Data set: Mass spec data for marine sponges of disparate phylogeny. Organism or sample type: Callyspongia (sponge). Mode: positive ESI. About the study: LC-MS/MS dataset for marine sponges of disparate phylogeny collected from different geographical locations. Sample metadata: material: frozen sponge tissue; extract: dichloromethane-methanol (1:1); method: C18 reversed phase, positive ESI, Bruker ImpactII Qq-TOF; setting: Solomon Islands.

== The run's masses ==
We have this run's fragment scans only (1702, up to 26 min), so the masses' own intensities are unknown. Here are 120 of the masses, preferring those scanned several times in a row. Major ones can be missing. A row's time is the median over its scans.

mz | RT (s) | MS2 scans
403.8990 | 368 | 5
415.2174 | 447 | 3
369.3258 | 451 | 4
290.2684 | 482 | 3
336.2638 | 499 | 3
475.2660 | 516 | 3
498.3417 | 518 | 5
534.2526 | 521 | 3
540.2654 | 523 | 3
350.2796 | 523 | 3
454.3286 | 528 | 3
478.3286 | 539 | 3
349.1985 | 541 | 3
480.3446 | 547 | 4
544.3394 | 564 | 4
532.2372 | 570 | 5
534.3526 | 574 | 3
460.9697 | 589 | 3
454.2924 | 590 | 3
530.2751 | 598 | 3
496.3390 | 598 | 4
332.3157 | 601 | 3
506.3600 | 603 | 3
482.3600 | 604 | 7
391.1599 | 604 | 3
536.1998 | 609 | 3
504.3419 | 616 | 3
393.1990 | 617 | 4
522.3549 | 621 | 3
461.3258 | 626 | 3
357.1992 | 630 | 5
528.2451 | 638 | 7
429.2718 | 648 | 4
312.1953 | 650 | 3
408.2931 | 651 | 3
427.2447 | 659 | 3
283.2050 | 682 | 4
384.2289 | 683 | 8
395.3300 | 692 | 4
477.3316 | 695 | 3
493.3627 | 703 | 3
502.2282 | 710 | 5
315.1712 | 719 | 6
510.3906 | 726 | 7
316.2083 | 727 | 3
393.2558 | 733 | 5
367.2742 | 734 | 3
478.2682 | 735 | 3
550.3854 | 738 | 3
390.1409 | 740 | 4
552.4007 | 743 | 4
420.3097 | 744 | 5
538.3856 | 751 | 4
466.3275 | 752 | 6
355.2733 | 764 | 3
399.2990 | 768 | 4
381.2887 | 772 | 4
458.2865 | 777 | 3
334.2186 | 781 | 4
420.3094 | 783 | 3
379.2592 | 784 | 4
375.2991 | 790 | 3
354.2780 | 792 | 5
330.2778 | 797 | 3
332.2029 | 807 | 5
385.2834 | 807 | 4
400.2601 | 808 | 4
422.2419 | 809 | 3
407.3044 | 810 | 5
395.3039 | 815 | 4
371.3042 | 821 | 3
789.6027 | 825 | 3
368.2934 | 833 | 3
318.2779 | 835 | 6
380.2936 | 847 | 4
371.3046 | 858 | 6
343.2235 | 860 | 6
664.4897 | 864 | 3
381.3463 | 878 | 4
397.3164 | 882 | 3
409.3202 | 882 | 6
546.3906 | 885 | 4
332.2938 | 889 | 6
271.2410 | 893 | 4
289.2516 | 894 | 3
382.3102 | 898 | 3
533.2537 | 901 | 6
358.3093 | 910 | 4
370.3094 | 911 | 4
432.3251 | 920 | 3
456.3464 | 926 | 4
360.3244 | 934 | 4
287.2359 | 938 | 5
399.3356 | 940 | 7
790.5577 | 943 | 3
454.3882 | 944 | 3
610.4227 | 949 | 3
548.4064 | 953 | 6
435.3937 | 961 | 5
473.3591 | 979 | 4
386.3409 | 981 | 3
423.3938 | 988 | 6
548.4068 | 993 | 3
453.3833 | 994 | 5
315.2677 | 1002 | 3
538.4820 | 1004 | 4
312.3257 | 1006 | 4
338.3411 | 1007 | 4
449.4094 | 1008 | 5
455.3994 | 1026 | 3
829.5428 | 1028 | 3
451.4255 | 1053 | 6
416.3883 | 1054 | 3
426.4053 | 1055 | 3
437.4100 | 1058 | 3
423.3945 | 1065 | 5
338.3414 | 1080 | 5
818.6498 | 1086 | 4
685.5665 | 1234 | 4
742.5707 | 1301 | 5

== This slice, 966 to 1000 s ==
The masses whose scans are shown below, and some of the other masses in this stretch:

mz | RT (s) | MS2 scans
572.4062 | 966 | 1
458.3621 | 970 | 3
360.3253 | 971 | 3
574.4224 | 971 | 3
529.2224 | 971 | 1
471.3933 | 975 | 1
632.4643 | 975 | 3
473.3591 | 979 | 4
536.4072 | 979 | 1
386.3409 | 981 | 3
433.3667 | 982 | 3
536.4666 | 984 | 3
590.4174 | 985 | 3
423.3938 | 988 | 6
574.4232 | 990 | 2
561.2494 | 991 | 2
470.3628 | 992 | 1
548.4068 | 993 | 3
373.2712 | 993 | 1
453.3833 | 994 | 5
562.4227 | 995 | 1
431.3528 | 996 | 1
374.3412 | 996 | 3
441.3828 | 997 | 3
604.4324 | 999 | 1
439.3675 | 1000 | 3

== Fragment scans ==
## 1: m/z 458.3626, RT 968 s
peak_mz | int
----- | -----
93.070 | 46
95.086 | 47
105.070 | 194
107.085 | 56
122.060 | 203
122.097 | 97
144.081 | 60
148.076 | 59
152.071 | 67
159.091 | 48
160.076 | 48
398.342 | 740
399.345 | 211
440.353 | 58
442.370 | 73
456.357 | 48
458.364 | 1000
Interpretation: The ion is C29H48NO3+. (p = 0.95).
Peak assignments: 440.353 C29H46NO2+ loss of H2O; 398.342 C27H44NO+ loss of C2H4O2; 160.076 C10H10NO+; 152.071 C8H10NO2+; 148.076 C9H10NO+; 144.081 C10H10N+; 122.097 C8H12N+; 122.060 C7H8NO+; 107.085 C8H11+; 105.070 C8H9+; 95.086 C7H11+; 93.070 C7H9+

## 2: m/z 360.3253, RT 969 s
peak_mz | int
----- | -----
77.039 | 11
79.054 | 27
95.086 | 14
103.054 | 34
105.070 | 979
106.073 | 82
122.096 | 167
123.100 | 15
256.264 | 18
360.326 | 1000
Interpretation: C16 0 N-Acyl 2-phenylethylamine, C24H41NO, [M+H]+, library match (level 2). SMILES CCCCCCCCCCCCCCCC(=O)NCCc1ccccc1 The spectrum does not place double bonds or branches. (Lipids and lipid-like molecules > Fatty Acyls).
Peak assignments: 360.326 precursor; 256.264 C16H34NO+; 122.096 C8H12N+; 105.070 C8H9+; 103.054 C8H7+; 95.086 C7H11+

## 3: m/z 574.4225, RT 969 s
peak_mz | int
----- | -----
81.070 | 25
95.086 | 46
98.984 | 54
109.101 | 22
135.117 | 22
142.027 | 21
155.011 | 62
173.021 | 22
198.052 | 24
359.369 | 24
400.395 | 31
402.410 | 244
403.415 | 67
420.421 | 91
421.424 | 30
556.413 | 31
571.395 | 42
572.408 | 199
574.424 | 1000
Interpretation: Tentatively the lipid LPE O-26:3 (C31H60NO6P, [M+H]+). (p = 0.90).
Peak assignments: 574.424 precursor; 556.413 C31H59NO5P+ loss of H2O; 420.421 C28H54NO+; 402.410 C28H52N+; 400.395 C28H50N+; 198.052 C5H13NO5P+; 173.021 C3H10O6P+; 135.117 C10H15+; 109.101 C8H13+; 98.984 H4O4P+; 95.086 C7H11+; 81.070 C6H9+

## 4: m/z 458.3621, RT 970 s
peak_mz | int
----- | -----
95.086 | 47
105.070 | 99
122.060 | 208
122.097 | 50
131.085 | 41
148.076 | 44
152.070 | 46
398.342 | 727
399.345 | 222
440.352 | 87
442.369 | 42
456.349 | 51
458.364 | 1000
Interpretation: The ion is C29H48NO3+. (p = 0.95).
Peak assignments: 458.364 precursor; 440.352 C29H46NO2+ loss of H2O; 398.342 C27H44NO+ loss of C2H4O2; 152.070 C8H10NO2+; 148.076 C9H10NO+; 131.085 C10H11+; 122.097 C8H12N+; 122.060 C7H8NO+; 105.070 C8H9+; 95.086 C7H11+

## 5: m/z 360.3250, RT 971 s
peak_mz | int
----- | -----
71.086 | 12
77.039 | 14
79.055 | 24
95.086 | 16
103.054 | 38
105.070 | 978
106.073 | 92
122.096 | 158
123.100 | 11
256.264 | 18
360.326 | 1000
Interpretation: [M+H]+ of C16 0 N-Acyl 2-phenylethylamine (C24H41NO); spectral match. CCCCCCCCCCCCCCCC(=O)NCCc1ccccc1 Branching and double-bond position are not determined by this spectrum.
Peak assignments: 360.326 precursor; 256.264 C16H34NO+; 122.096 C8H12N+; 105.070 C8H9+; 103.054 C8H7+; 95.086 C7H11+

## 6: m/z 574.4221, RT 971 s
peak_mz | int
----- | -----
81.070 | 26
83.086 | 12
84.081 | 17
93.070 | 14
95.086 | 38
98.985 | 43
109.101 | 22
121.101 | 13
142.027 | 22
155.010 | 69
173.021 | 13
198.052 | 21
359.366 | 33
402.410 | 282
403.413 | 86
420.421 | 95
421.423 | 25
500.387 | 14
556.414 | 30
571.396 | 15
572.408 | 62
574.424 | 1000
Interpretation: Tentatively the lipid LPE O-26:3 (C31H60NO6P, [M+H]+). (p = 0.90).
Peak assignments: 574.424 precursor; 556.414 C31H59NO5P+ loss of H2O; 500.387 C28H55NO4P+ loss of C3H6O2; 420.421 C28H54NO+; 402.410 C28H52N+; 359.366 C26H47+; 198.052 C5H13NO5P+; 173.021 C3H10O6P+; 155.010 C3H8O5P+; 142.027 C2H9NO4P+; 121.101 C9H13+; 109.101 C8H13+; 98.985 H4O4P+; 95.086 C7H11+; 93.070 C7H9+; 84.081 C5H10N+; 83.086 C6H11+; 81.070 C6H9+

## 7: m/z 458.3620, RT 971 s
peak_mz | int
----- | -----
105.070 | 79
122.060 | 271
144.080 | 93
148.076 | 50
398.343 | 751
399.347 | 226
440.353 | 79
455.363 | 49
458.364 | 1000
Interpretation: The ion is C29H48NO3+. (p = 0.95).
Peak assignments: 458.364 precursor; 440.353 C29H46NO2+ loss of H2O; 398.343 C27H44NO+ loss of C2H4O2; 148.076 C9H10NO+; 144.080 C10H10N+; 122.060 C7H8NO+; 105.070 C8H9+

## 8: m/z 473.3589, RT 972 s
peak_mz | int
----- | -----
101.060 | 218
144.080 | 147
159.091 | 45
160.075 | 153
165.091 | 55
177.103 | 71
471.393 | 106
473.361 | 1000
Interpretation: Small ions: 159.091 C10H11N2+, 144.080 C10H10N+, 101.060 C5H9O2+. Tentative formulas, best first: C25H49N2O6+, score 0.16. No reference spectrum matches.

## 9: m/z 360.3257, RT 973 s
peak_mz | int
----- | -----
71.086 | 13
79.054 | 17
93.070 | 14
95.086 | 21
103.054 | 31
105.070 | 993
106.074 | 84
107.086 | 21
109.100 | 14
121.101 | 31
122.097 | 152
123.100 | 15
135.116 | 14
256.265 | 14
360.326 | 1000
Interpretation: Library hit: C16 0 N-Acyl 2-phenylethylamine; C24H41NO; [M+H]+; CCCCCCCCCCCCCCCC(=O)NCCc1ccccc1. Chain, branch and double-bond positions are not determined.
Peak assignments: 360.326 precursor; 256.265 C16H34NO+; 122.097 C8H12N+; 109.100 C8H13+; 105.070 C8H9+; 103.054 C8H7+; 95.086 C7H11+

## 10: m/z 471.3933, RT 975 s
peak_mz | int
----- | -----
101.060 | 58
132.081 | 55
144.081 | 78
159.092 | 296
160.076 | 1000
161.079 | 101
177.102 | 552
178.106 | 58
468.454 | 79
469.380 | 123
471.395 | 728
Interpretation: [M+H]+ of C30H50N2O2: N-arachinoyl-5-hydroxytryptamide, CCCCCCCCCCCCCCCCCCCC(=O)NCCc1c[nH]c2ccc(O)cc12, or an isomer much like it. (p = 0.91).
Peak assignments: 471.395 precursor; 177.102 C10H13N2O+; 160.076 C10H10NO+; 159.092 C10H11N2+; 144.081 C10H10N+; 132.081 C9H10N+; 101.060 C5H9O2+

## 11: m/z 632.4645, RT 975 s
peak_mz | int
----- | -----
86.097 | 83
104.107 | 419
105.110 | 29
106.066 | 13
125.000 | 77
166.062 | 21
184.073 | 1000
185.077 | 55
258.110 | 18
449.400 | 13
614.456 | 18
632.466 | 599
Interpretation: Likely the lipid LPC 26:2 (C34H66NO7P, [M+H]+). (p = 0.70).
Peak assignments: 632.466 precursor; 184.073 C5H15NO4P+; 125.000 C2H6O4P+; 104.107 C5H14NO+; 86.097 C5H12N+

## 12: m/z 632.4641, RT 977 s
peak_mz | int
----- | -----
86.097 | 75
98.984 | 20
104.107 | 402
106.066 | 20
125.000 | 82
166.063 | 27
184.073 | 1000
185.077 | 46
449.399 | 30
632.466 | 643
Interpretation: Likely the lipid LPC 26:2 (C34H66NO7P, [M+H]+). (p = 0.70).
Peak assignments: 632.466 precursor; 184.073 C5H15NO4P+; 125.000 C2H6O4P+; 104.107 C5H14NO+; 86.097 C5H12N+

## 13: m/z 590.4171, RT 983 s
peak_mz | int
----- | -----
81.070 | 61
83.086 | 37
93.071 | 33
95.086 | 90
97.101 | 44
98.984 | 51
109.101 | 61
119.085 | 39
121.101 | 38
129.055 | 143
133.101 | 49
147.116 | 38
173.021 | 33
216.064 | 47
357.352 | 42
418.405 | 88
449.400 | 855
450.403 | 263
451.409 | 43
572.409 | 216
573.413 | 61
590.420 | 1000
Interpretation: Ion C31H61NO7P+, likely [M+H]+ of C31H60NO7P; structure open. (p = 0.93).
Peak assignments: 590.420 precursor; 572.409 C31H59NO6P+ loss of H2O; 449.400 C29H53O3+; 418.405 C28H52NO+; 357.352 C26H45+; 147.116 C11H15+; 133.101 C10H13+; 129.055 C6H9O3+; 121.101 C9H13+; 119.085 C9H11+; 109.101 C8H13+; 98.984 H4O4P+; 97.101 C7H13+; 95.086 C7H11+; 83.086 C6H11+; 81.070 C6H9+

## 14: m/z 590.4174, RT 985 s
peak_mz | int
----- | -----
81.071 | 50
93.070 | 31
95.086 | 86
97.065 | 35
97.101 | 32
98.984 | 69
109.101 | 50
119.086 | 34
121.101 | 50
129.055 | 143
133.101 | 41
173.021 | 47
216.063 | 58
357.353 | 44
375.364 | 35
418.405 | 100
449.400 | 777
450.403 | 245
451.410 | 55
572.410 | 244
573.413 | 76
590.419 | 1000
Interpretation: Ion C31H61NO7P+, likely [M+H]+ of C31H60NO7P; structure open. (p = 0.93).
Peak assignments: 590.419 precursor; 572.410 C31H59NO6P+ loss of H2O; 449.400 C29H53O3+; 418.405 C28H52NO+; 357.353 C26H45+; 216.063 C5H15NO6P+; 173.021 C3H10O6P+; 133.101 C10H13+; 129.055 C6H9O3+; 121.101 C9H13+; 119.086 C9H11+; 109.101 C8H13+; 98.984 H4O4P+; 97.101 C7H13+; 97.065 C6H9O+; 95.086 C7H11+; 93.070 C7H9+; 81.071 C6H9+

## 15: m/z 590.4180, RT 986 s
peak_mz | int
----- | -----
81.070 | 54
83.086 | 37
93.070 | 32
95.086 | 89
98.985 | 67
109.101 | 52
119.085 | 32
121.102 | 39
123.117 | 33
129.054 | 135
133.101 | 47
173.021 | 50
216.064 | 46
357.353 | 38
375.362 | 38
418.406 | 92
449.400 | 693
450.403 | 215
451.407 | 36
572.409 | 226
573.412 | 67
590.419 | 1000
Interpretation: Ion C31H61NO7P+, likely [M+H]+ of C31H60NO7P; structure open. (p = 0.93).
Peak assignments: 590.419 precursor; 572.409 C31H59NO6P+ loss of H2O; 449.400 C29H53O3+; 418.406 C28H52NO+; 375.362 C26H47O+; 357.353 C26H45+; 216.064 C5H15NO6P+; 173.021 C3H10O6P+; 133.101 C10H13+; 129.054 C6H9O3+; 123.117 C9H15+; 121.102 C9H13+; 119.085 C9H11+; 109.101 C8H13+; 98.985 H4O4P+; 95.086 C7H11+; 93.070 C7H9+; 83.086 C6H11+; 81.070 C6H9+

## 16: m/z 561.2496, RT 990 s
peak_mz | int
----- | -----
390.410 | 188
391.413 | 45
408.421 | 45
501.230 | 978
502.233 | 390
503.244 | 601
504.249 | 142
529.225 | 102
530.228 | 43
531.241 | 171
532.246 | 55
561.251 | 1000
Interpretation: Precursor loses CH2O to 531.241, CH4O to 529.225, C2H4O2 to 501.230. No formula scored well. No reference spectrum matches.

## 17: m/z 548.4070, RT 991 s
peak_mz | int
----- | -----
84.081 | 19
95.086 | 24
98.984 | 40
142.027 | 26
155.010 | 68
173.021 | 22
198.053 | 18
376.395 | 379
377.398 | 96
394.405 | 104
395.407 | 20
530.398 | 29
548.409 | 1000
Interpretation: Likely the lipid LPE O-24:2 (C29H58NO6P, [M+H]+). (p = 0.80).
Peak assignments: 548.409 precursor; 530.398 C29H57NO5P+ loss of H2O; 394.405 C26H52NO+; 376.395 C26H50N+; 198.053 C5H13NO5P+; 173.021 C3H10O6P+; 155.010 C3H8O5P+; 142.027 C2H9NO4P+; 98.984 H4O4P+; 95.086 C7H11+; 84.081 C5H10N+

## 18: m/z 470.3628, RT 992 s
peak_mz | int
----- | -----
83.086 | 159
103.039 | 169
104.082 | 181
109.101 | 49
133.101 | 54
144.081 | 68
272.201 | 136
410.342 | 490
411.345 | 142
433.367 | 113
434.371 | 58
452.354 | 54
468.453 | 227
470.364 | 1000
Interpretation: Tentative composition C30H48NO3+. (p = 0.56).
Peak assignments: 470.364 precursor; 452.354 C30H46NO2+ loss of H2O; 410.342 C28H44NO+ loss of C2H4O2; 272.201 C18H26NO+; 144.081 C10H10N+; 133.101 C10H13+; 109.101 C8H13+; 103.039 C4H7O3+; 83.086 C6H11+

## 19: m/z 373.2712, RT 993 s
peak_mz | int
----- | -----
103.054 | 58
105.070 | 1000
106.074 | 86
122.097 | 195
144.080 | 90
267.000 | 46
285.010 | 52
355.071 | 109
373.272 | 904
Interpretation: Small ions: 144.080 C10H10N+, 122.097 C8H12N+, 105.070 C8H9+, 103.054 C8H7+. No formula scored well. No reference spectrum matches.

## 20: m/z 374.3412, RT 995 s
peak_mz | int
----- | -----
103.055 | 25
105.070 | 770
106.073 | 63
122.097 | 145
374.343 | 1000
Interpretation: Ion C25H44NO+, likely [M+H]+ of C25H43NO; structure open. (p = 1.00). Likely class: Fatty Acyls.
Peak assignments: 374.343 precursor; 122.097 C8H12N+; 105.070 C8H9+

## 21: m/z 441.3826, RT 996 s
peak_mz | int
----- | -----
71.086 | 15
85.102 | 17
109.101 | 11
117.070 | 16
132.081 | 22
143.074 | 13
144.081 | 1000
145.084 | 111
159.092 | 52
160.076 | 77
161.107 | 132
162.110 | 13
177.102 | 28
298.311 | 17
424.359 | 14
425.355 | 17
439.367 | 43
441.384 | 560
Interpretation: Ion C29H49N2O+, likely [M+H]+ of C29H48N2O; structure open. (p = 0.98).
Peak assignments: 441.384 precursor; 161.107 C10H13N2+; 160.076 C10H10NO+; 159.092 C10H11N2+; 144.081 C10H10N+

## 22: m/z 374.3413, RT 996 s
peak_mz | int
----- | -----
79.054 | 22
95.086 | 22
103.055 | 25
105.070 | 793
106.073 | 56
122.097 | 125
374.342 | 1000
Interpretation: Ion C25H44NO+, likely [M+H]+ of C25H43NO; structure open. (p = 1.00). Likely class: Fatty Acyls.
Peak assignments: 374.342 precursor; 122.097 C8H12N+; 105.070 C8H9+

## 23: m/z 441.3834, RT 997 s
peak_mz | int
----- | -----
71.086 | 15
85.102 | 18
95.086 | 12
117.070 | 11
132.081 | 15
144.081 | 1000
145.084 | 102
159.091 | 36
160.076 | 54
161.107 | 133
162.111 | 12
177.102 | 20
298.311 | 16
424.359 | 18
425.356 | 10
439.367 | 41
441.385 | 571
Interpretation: Ion C29H49N2O+, likely [M+H]+ of C29H48N2O; structure open. (p = 0.98). Likely class: Indoles and derivatives.
Peak assignments: 441.385 precursor; 161.107 C10H13N2+; 160.076 C10H10NO+; 144.081 C10H10N+

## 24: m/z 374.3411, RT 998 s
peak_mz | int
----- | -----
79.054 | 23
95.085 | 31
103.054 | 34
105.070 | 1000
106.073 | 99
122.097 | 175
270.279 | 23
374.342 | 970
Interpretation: Ion C25H44NO+, likely [M+H]+ of C25H43NO; structure open. (p = 1.00).
Peak assignments: 374.342 precursor; 122.097 C8H12N+; 105.070 C8H9+

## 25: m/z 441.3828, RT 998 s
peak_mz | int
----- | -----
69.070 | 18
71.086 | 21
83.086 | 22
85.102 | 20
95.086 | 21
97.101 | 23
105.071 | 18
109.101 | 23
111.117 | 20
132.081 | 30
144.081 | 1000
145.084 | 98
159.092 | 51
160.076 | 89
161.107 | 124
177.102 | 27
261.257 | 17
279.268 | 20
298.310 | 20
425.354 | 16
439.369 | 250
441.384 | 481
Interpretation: Ion C29H49N2O+, likely [M+H]+ of C29H48N2O; structure open. (p = 0.97). Likely class: Indoles and derivatives.
Peak assignments: 441.384 precursor; 161.107 C10H13N2+; 160.076 C10H10NO+; 159.092 C10H11N2+; 144.081 C10H10N+

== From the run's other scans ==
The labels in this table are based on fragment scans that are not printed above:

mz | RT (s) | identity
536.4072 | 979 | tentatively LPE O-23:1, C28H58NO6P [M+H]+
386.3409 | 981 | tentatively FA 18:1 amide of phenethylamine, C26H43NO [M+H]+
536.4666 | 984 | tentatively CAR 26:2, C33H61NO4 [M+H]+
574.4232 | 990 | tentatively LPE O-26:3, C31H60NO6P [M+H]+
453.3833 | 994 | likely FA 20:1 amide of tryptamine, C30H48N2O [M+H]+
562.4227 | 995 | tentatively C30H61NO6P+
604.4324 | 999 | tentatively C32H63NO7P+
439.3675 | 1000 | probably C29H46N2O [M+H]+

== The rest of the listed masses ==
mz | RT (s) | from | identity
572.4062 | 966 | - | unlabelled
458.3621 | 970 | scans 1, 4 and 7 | C29H48NO3+
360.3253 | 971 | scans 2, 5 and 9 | putatively C16 0 N-Acyl 2-phenylethylamine or an isomer, C24H41NO [M+H]+
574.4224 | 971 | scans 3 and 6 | tentatively LPE O-26:3, C31H60NO6P [M+H]+
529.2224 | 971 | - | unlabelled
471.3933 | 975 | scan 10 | N-arachinoyl-5-hydroxytryptamide or an isomer, C30H50N2O2 [M+H]+
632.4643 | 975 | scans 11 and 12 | likely LPC 26:2, C34H66NO7P [M+H]+
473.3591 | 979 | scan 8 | unlabelled
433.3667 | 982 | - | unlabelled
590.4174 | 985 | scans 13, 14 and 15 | probably C31H60NO7P [M+H]+
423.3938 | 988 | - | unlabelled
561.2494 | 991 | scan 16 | unlabelled
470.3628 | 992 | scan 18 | tentatively C30H48NO3+
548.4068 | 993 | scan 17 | likely LPE O-24:2, C29H58NO6P [M+H]+
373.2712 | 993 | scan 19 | unlabelled
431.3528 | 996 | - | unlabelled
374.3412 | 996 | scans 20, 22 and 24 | probably C25H43NO [M+H]+
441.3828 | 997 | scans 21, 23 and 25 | probably C29H48N2O [M+H]+